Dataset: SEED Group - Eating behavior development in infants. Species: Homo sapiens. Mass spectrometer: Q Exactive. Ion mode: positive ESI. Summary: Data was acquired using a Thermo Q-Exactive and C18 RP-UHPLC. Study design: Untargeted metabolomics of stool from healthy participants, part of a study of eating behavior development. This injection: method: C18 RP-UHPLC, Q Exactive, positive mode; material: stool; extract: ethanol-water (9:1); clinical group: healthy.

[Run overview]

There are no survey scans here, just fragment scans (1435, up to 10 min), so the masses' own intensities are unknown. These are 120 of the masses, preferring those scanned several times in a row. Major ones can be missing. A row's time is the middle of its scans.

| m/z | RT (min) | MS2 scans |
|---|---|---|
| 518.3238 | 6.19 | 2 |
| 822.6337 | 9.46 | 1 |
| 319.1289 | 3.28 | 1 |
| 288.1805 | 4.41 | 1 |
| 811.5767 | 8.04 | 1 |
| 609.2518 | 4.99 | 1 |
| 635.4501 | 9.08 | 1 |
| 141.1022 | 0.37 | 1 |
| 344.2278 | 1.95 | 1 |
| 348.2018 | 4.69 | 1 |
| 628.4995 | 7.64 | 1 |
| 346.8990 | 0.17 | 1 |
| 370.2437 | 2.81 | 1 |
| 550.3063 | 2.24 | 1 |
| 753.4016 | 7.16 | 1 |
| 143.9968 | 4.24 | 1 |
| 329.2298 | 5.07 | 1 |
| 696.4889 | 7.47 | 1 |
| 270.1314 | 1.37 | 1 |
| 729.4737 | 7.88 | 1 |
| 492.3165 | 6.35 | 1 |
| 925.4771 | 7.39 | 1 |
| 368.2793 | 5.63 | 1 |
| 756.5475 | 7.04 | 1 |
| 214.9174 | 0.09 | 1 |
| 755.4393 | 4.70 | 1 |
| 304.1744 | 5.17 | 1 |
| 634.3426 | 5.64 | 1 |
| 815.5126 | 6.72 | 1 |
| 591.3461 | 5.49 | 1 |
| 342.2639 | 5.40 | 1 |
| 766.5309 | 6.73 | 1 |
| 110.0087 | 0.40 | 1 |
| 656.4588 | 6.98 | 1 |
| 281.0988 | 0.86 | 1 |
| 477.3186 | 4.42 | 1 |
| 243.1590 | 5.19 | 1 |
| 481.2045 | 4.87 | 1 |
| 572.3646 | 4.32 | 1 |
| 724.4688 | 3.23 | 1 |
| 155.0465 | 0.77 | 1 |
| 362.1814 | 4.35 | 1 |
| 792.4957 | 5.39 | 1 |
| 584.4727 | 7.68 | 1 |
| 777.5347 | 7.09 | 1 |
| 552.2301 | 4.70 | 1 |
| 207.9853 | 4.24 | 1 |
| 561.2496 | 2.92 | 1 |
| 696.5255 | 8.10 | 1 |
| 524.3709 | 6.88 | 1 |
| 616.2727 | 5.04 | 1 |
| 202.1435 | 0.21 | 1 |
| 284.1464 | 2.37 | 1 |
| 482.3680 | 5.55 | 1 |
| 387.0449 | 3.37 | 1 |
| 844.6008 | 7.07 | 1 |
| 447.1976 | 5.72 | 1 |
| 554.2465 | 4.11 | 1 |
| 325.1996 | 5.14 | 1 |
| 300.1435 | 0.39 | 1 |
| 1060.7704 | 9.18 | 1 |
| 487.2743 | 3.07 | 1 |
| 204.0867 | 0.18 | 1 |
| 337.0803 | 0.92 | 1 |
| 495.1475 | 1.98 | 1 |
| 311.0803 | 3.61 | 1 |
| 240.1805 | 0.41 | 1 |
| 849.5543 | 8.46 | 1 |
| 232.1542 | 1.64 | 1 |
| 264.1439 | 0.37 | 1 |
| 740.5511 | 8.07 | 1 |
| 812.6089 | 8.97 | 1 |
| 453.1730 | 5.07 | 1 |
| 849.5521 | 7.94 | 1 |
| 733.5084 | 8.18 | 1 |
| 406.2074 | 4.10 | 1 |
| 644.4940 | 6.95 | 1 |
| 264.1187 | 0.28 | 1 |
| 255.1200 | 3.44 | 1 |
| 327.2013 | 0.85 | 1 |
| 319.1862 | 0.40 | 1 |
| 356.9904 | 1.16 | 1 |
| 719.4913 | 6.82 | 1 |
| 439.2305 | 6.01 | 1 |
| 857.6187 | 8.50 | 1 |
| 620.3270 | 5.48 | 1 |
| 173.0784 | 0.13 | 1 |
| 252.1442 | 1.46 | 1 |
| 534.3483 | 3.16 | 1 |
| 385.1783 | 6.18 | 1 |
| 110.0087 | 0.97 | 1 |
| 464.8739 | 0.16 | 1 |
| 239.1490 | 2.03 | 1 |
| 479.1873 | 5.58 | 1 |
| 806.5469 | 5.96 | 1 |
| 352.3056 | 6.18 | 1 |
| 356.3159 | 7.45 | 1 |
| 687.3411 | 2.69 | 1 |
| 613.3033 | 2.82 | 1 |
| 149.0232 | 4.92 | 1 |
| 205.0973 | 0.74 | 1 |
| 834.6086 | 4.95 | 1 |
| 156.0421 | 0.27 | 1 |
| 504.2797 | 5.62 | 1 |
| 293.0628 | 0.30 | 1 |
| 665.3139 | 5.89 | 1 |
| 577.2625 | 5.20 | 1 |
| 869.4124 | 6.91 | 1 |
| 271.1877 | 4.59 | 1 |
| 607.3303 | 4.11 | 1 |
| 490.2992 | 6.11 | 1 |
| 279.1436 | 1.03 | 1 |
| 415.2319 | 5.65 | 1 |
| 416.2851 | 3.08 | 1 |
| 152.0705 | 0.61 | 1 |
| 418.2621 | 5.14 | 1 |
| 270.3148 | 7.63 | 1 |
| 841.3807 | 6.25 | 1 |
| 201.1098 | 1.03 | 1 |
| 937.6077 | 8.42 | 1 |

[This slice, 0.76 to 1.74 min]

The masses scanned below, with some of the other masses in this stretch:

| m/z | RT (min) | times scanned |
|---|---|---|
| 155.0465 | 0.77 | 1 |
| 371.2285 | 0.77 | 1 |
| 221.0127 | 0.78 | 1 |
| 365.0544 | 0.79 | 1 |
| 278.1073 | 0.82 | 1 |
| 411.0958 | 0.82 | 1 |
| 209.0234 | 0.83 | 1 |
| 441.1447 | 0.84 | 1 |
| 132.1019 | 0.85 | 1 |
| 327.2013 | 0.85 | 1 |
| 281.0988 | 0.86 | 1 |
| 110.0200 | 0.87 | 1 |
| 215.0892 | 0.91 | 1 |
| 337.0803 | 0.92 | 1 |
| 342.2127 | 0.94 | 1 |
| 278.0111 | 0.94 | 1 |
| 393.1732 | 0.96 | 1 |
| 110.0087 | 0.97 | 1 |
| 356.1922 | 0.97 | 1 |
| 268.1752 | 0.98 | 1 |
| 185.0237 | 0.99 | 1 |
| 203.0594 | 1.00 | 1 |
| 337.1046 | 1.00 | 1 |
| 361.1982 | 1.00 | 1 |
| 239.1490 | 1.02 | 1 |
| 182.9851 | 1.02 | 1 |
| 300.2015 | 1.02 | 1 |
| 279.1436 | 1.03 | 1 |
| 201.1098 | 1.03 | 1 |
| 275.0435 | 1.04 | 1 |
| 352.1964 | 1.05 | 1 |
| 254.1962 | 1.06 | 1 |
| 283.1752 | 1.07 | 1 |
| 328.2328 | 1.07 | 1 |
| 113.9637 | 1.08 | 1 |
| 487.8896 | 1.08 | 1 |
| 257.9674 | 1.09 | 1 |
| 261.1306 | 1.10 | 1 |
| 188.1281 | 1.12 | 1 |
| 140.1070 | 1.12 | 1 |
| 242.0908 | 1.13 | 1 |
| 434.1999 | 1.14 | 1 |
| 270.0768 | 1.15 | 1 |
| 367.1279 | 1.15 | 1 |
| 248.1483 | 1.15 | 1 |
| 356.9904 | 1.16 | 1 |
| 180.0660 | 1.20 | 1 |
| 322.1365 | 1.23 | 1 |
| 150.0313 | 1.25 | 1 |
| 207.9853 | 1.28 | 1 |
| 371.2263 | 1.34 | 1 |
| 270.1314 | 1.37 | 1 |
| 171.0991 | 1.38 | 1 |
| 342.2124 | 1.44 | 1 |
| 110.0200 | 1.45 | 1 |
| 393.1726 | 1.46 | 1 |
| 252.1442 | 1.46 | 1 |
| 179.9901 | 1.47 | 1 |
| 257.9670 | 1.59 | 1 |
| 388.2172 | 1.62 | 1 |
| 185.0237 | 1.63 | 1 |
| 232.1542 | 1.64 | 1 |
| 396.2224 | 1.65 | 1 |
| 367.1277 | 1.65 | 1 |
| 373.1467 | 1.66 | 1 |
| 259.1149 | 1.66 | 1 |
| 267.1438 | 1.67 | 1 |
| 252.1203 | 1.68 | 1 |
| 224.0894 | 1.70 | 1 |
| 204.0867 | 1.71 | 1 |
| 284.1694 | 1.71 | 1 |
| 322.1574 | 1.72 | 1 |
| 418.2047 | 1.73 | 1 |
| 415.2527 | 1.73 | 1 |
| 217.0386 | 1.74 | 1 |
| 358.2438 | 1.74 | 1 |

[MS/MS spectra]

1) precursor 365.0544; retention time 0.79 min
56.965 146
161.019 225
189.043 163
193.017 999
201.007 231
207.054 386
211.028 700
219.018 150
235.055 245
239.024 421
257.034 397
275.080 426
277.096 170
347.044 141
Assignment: Likely metal adduct ion. (p = 0.53)

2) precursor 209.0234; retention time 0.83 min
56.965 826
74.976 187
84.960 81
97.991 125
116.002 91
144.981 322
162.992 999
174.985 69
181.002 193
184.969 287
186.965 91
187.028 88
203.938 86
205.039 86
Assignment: Reads as calcium adduct ion (CaC7H9N2O3+). (p = 0.68)

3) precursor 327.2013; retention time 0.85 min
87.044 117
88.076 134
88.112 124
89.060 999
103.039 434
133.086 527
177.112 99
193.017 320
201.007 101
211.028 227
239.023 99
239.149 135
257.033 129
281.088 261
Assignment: [M+H]+ of C14H30O8; best candidate, uncertain: heptaethylene glycol, OCCOCCOCCOCCOCCOCCOCCO. (p = 0.58). Likely class: Organooxygen compounds.
Peak formulas, by exact mass: 87.044 C4H7O2+; 89.060 C4H9O2+; 103.039 C4H7O3+; 177.112 C8H17O4+; 239.149 C10H23O6+ loss of C4H8O2
Chance of each structure for C14H30O8 [M+H]+: heptaethylene glycol, OCCOCCOCCOCCOCCOCCOCCO, p=58%; none of these, p=42%

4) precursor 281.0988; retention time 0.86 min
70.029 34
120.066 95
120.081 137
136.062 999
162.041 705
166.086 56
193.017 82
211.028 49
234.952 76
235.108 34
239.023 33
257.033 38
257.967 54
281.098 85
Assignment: Likely formula C10H12N6O4 ([M+H]+, ion C10H13N6O4+). (p = 0.96).
Peak formulas, by exact mass: 120.066 C4H10NO3+; 136.062 C5H6N5+; 162.041 C6H4N5O+; 281.098 C10H13N6O4+ (precursor)
Chance of each structure for C10H12N6O4 [M+H]+: 3-hydroxy-2-(7H-purin-6-ylcarbamoylamino)butanoic acid, CC(O)C(NC(=O)Nc1ncnc2nc[nH]c12)C(=O)O, p=47%; none of these, p=53%

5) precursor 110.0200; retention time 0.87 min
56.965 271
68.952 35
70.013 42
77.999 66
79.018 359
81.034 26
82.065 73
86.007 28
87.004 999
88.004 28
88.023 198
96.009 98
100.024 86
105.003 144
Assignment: Likely inorganic or metal-containing ion. A better scan would help confirm this. (p = 0.89)

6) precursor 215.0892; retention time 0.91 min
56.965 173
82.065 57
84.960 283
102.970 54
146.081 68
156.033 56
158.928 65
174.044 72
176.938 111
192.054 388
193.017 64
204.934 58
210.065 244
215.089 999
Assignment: Likely inorganic or metal-containing ion. A better scan would help confirm this. (p = 0.78)

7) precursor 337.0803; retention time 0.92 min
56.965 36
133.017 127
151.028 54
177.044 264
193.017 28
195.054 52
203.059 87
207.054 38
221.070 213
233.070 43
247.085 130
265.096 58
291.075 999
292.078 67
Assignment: Likely metal adduct ion. (p = 0.57)

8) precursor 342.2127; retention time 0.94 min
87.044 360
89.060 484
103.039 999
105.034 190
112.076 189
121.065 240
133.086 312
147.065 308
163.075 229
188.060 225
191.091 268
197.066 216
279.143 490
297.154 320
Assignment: Likely formula C14H28O8 ([M+NH4]+, ion C14H32NO8+). (p = 0.86).
Peak formulas, by exact mass: 87.044 C4H7O2+; 89.060 C4H9O2+; 103.039 C4H7O3+; 105.034 C7H5O+; 121.065 C8H9O+; 147.065 C6H11O4+; 163.075 C10H11O2+; 197.066 C6H13O7+; 279.143 C12H23O7+; 297.154 C12H25O8+ loss of C2H7N
Chance of each structure for C14H28O8 [M+NH4]+: CCOC(=O)COCCOCCOCCOCCOCCO, p=7%; CCOC(COCCOCCOCCOCC(=O)O)OCC (in silico), p=5%; none of these, p=88%

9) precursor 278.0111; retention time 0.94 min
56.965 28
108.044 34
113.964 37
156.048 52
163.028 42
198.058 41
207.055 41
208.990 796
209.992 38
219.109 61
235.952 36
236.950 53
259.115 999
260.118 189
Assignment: Reads as iron adduct ion (FeC8H15N2O3Cl+). (p = 0.78)

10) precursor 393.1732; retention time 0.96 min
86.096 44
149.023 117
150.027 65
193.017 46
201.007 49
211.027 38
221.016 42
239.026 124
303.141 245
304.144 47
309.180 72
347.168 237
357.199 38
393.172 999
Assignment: Precursor loses CH2O2 to 347.168. Low-mass fragments fit 86.096 C5H12N+. Commonly read as 86.096 (leucine or isoleucine immonium), though other structures fit.

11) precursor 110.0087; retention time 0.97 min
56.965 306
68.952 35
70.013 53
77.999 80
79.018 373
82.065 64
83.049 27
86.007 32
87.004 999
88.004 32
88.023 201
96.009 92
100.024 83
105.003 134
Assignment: Reads as magnesium adduct ion (MgC3H4NO2+). (p = 0.94)

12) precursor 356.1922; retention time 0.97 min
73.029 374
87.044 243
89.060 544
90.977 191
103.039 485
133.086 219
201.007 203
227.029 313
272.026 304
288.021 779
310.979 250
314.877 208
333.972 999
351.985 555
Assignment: Composition C15H26N5O5+; not identified further. A better scan would help confirm this. Some main peaks are unassigned, so the spectrum may be mixed.

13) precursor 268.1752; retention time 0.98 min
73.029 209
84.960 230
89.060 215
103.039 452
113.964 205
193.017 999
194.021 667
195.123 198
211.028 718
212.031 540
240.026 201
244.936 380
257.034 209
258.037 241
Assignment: Tentative composition C11H26NO6+. The call may need more than this one scan. Some main peaks are unassigned, so the spectrum may be mixed.

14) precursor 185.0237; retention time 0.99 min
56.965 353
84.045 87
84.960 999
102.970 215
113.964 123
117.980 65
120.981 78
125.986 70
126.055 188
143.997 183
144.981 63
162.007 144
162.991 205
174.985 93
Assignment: Reads as calcium adduct ion (CaC5H9N2O3+). (p = 0.68)

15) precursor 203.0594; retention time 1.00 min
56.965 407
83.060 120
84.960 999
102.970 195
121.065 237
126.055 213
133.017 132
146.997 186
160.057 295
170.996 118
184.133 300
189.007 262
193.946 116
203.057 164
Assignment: Reads as calcium adduct ion (CaC7H15O4+). (p = 0.57)

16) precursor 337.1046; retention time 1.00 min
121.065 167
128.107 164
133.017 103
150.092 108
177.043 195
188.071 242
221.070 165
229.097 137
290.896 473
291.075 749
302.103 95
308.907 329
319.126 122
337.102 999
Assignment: Low-mass fragments fit 150.092 C9H12NO+, 128.107 C7H14NO+, 121.065 C8H9O+.

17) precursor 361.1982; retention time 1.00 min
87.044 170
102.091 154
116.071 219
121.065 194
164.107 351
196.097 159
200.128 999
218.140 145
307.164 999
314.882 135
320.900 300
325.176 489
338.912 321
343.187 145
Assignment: Tentative composition C16H29N2O7+. A better scan would help confirm this. (p = 0.60).
Peak formulas, by exact mass: 87.044 C4H7O2+; 102.091 C5H12NO+; 116.071 C5H10NO2+; 121.065 C8H9O+; 164.107 C10H14NO+; 196.097 C10H14NO3+; 200.128 C10H18NO3+; 218.140 C10H20NO4+; 307.164 C16H23N2O4+ loss of 3 H2O; 325.176 C16H25N2O5+ loss of 2 H2O; 343.187 C16H27N2O6+ loss of H2O

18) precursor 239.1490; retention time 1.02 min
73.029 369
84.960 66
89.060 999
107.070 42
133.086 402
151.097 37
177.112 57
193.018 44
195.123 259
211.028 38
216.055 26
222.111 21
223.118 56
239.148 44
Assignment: [M+H]+ of C10H22O6, probably pentaethylene glycol, OCCOCCOCCOCCOCCO. (p = 0.87). Likely class: Organooxygen compounds.
Peak formulas, by exact mass: 73.029 C3H5O2+; 89.060 C4H9O2+ (*CCOCCO); 107.070 C4H11O3+ (*OCCOCCO); 177.112 C8H17O4+ (*CCOCCOCCOCCO); 195.123 C8H19O5+ loss of C2H4O; 223.118 C9H19O6+ loss of CH4; 239.148 C10H23O6+ (precursor)
Chance of each structure for C10H22O6 [M+H]+: pentaethylene glycol, OCCOCCOCCOCCOCCO, p=87%; none of these, p=13%

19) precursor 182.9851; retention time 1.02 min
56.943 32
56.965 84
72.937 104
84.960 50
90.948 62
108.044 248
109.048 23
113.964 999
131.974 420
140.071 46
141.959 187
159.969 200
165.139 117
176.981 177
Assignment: Likely inorganic or metal-containing ion. (p = 0.80)

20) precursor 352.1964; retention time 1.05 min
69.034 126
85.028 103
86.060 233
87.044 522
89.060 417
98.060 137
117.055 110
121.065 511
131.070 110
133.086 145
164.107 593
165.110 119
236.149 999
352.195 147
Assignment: Tentative composition C15H30NO8+. A better scan would help confirm this. (p = 0.80).
Peak formulas, by exact mass: 69.034 C4H5O+; 85.028 C4H5O2+; 86.060 C4H8NO+; 87.044 C4H7O2+; 89.060 C4H9O2+; 98.060 C5H8NO+; 117.055 C5H9O3+; 121.065 C8H9O+; 131.070 C6H11O3+; 164.107 C10H14NO+; 236.149 C10H22NO5+; 352.195 C15H30NO8+ (precursor)

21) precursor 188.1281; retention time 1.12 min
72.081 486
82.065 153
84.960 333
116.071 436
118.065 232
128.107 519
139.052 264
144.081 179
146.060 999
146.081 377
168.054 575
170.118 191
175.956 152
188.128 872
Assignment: Likely formula C9H17NO3 ([M+H]+, ion C9H18NO3+). (p = 0.85).
Peak formulas, by exact mass: 72.081 C4H10N+; 82.065 C5H8N+; 116.071 C5H10NO2+ loss of C4H8O; 118.065 C8H8N+; 128.107 C7H14NO+ loss of C2H4O2; 146.081 C6H12NO3+ loss of C3H6; 170.118 C9H16NO2+ loss of H2O; 188.128 C9H18NO3+ (precursor)

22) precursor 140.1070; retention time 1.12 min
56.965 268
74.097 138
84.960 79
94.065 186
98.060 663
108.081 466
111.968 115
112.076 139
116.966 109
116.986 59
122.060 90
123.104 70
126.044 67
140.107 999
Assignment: Likely formula C8H13NO ([M+H]+, ion C8H14NO+). (p = 0.95).
Peak formulas, by exact mass: 74.097 C4H12N+ loss of C4H2O; 94.065 C6H8N+ loss of C2H6O; 98.060 C5H8NO+ loss of C3H6; 108.081 C7H10N+ loss of CH4O; 112.076 C6H10NO+ loss of C2H4; 140.107 C8H14NO+ (precursor)

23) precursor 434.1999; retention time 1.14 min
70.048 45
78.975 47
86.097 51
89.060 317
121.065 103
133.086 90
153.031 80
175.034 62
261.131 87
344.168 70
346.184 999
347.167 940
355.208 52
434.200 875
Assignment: Tentative formulas, best first: C17H33NNaO10+ 0.68; C23H32NO5S+ 0.31. The first would be C17H33NO10 as [M+Na]+. If C17H33NNaO10+: peaks explained: 347.167 C14H28NaO8+, 346.184 C14H29NNaO7+, 344.168 C14H27NNaO7+, 261.131 C10H22NaO6+, 121.065 C8H9O+, 89.060 C4H9O2+, 86.097 C5H12N+.

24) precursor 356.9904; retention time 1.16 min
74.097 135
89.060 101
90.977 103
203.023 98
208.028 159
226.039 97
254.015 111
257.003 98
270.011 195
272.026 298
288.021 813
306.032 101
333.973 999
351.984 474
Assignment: Low-mass fragments fit 89.060 C4H9O2+, 74.097 C4H12N+.

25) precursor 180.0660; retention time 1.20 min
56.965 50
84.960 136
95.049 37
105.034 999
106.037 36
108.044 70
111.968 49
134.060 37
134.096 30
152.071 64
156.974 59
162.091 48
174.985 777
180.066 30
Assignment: Composition C9H10NO3+; not identified further. (p = 1.00). Likely class: Benzene and substituted derivatives.
Peak formulas, by exact mass: 105.034 C7H5O+ loss of C2H5NO2; 108.044 C6H6NO+ loss of C3H4O2; 152.071 C8H10NO2+ loss of CO; 180.066 C9H10NO3+ (precursor)

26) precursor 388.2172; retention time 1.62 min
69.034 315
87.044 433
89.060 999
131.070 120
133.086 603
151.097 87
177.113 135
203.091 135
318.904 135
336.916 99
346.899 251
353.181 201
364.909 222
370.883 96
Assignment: Tentative composition C15H34NO10+. The call may need more than this one scan. (p = 0.56).
Peak formulas, by exact mass: 69.034 C4H5O+; 87.044 C4H7O2+; 89.060 C4H9O2+; 131.070 C6H11O3+; 151.097 C6H15O4+; 177.113 C8H17O4+; 203.091 C9H15O5+; 353.181 C15H29O9+ loss of H2O + NH3

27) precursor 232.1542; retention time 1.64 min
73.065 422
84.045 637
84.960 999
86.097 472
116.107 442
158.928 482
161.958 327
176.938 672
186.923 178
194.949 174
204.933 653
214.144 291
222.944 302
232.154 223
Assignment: Composition C11H22NO4+; not identified further. Some main peaks are unassigned, so the spectrum may be mixed.

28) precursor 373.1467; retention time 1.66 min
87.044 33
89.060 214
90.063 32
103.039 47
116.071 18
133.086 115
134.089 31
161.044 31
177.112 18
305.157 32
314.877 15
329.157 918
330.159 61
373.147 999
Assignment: Tentative formulas, best first: C15H26NaO9+ 0.40. Precursor loses CO2 to 329.157. Low-mass fragments fit 103.039 C4H7O3+, 89.060 C4H9O2+. Commonly read as 89.060 (polyethylene glycol unit), though other structures fit.

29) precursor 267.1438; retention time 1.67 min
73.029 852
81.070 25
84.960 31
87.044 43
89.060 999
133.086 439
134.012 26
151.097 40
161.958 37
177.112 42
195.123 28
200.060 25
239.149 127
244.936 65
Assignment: Likely formula C11H22O7 ([M+H]+, ion C11H23O7+). (p = 0.98). Likely class: Carboxylic acids and derivatives.
Peak formulas, by exact mass: 73.029 C3H5O2+; 87.044 C4H7O2+; 89.060 C4H9O2+; 151.097 C6H15O4+; 177.112 C8H17O4+ loss of C3H6O3; 239.149 C10H23O6+ loss of CO
Chance of each structure for C11H22O7 [M+H]+: O=COCCOCCOCCOCCOCCO (in silico), p=22%; none of these, p=78%

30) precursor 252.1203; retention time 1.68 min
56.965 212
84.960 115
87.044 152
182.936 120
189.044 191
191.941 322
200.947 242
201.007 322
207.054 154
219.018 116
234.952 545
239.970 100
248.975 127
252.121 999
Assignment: Tentative composition C11H19NNaO4+. This ion alone may not settle the call. Some main peaks are unassigned, so the spectrum may be mixed.

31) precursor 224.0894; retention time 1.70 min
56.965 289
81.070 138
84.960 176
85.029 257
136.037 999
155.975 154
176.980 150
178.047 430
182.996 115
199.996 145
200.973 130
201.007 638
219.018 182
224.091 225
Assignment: Tentative composition C9H15NNaO4+. Some main peaks are unassigned, so the spectrum may be mixed.

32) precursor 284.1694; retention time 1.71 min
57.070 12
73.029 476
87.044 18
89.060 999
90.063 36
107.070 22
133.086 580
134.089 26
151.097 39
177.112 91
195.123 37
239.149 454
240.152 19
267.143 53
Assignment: Comes out with scan 29, and the two masses fit one molecule, C11H22O7, as [M+H]+ there and [M+NH4]+ here. That would make the ion C11H26NO7+.
Peak formulas, by exact mass: 73.029 C3H5O2+; 89.060 C4H9O2+; 177.112 C8H17O4+; 239.149 C10H23O6+ loss of CH3NO; 267.143 C11H23O7+ loss of NH3
Chance of each structure for C11H22O7 [M+NH4]+: O=COCCOCCOCCOCCOCCO (in silico), p=21%; none of these, p=79%

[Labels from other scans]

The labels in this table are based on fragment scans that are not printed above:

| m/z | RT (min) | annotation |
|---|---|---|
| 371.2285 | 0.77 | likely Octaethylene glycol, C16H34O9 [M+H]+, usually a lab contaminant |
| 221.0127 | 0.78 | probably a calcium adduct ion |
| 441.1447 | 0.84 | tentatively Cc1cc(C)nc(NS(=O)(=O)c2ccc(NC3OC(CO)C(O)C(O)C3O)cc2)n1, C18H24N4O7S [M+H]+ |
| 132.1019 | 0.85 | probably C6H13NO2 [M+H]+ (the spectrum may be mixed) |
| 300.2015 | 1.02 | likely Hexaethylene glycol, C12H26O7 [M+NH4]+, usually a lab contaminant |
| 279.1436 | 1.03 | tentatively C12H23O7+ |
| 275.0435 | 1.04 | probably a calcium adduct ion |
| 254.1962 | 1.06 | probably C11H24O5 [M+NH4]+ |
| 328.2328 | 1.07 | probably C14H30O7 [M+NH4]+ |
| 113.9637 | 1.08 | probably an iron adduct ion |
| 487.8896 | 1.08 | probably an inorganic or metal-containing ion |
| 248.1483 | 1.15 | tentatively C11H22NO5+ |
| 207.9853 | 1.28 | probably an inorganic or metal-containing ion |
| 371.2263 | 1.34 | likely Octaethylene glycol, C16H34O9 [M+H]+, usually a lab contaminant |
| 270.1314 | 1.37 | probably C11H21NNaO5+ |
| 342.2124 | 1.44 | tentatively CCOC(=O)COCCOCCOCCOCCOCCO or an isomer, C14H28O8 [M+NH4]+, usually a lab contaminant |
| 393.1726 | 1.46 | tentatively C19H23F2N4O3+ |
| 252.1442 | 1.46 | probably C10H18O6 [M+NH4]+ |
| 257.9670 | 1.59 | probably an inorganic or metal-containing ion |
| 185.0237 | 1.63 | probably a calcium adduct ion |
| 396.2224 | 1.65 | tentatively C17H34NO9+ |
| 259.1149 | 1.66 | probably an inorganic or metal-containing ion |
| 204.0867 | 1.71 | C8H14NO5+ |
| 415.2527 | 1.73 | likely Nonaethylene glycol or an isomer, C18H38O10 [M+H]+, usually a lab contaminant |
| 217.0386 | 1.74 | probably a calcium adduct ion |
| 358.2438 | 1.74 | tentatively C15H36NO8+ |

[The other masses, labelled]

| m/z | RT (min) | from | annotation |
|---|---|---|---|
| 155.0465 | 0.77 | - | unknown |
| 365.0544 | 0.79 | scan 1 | probably a metal adduct ion |
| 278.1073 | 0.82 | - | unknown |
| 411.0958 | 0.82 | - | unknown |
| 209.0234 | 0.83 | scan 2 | probably a calcium adduct ion |
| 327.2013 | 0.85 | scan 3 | tentatively heptaethylene glycol, C14H30O8 [M+H]+, usually a lab contaminant |
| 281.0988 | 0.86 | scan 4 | probably C10H12N6O4 [M+H]+ |
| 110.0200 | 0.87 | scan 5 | probably an inorganic or metal-containing ion |
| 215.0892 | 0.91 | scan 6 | probably an inorganic or metal-containing ion |
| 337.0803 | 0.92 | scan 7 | probably a metal adduct ion |
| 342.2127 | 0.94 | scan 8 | probably C14H28O8 [M+NH4]+ |
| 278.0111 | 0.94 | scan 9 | probably an iron adduct ion |
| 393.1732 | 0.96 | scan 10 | unknown |
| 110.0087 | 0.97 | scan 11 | probably a magnesium adduct ion |
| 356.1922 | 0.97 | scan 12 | probably C15H26N5O5+ (the spectrum may be mixed) |
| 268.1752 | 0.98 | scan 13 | tentatively C11H26NO6+ (the spectrum may be mixed) |
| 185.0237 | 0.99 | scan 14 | probably a calcium adduct ion |
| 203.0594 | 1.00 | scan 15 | probably a calcium adduct ion |
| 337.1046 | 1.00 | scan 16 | unknown |
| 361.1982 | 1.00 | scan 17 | tentatively C16H29N2O7+ |
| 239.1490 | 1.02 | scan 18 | likely pentaethylene glycol, C10H22O6 [M+H]+, usually a lab contaminant |
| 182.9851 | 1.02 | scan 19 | probably an inorganic or metal-containing ion |
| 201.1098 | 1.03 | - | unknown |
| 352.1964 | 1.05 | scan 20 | tentatively C15H30NO8+ |
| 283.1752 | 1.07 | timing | probably [M+H]+ of the molecule that gives 300.2015 (likely Hexaethylene glycol), usually a lab contaminant |
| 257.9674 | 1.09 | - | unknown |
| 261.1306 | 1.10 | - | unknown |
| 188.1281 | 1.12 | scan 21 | probably C9H17NO3 [M+H]+ |
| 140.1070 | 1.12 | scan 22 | probably C8H13NO [M+H]+ |
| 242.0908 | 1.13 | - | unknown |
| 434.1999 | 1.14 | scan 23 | unknown |
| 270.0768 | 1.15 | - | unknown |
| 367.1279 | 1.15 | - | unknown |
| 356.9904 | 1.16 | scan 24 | unknown |
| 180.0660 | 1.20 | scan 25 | C9H10NO3+ |
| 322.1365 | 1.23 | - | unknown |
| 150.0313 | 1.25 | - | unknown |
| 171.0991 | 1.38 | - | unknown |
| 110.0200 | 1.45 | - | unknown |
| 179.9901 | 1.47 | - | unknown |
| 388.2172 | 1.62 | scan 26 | tentatively C15H34NO10+ |
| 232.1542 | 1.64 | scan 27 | probably C11H22NO4+ (the spectrum may be mixed) |
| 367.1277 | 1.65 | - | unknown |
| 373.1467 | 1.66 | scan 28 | unknown |
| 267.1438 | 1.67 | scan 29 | probably C11H22O7 [M+H]+ |
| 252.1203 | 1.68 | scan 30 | tentatively C11H19NNaO4+ (the spectrum may be mixed) |
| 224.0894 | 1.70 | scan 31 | tentatively C9H15NNaO4+ (the spectrum may be mixed) |
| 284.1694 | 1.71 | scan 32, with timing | probably [M+NH4]+ of the molecule that gives 267.1438 (C11H22O7) |
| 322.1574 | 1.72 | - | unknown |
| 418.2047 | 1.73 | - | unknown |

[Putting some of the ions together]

- At 1.02 min, 2 masses probably come from one molecule, likely Hexaethylene glycol (C12H26O7), usually a lab contaminant: 300.2015 [M+NH4]+ and 283.1752 [M+H]+.
- At 1.67 min, 2 masses probably come from one molecule, C11H22O7: 267.1438 [M+H]+ and 284.1694 [M+NH4]+.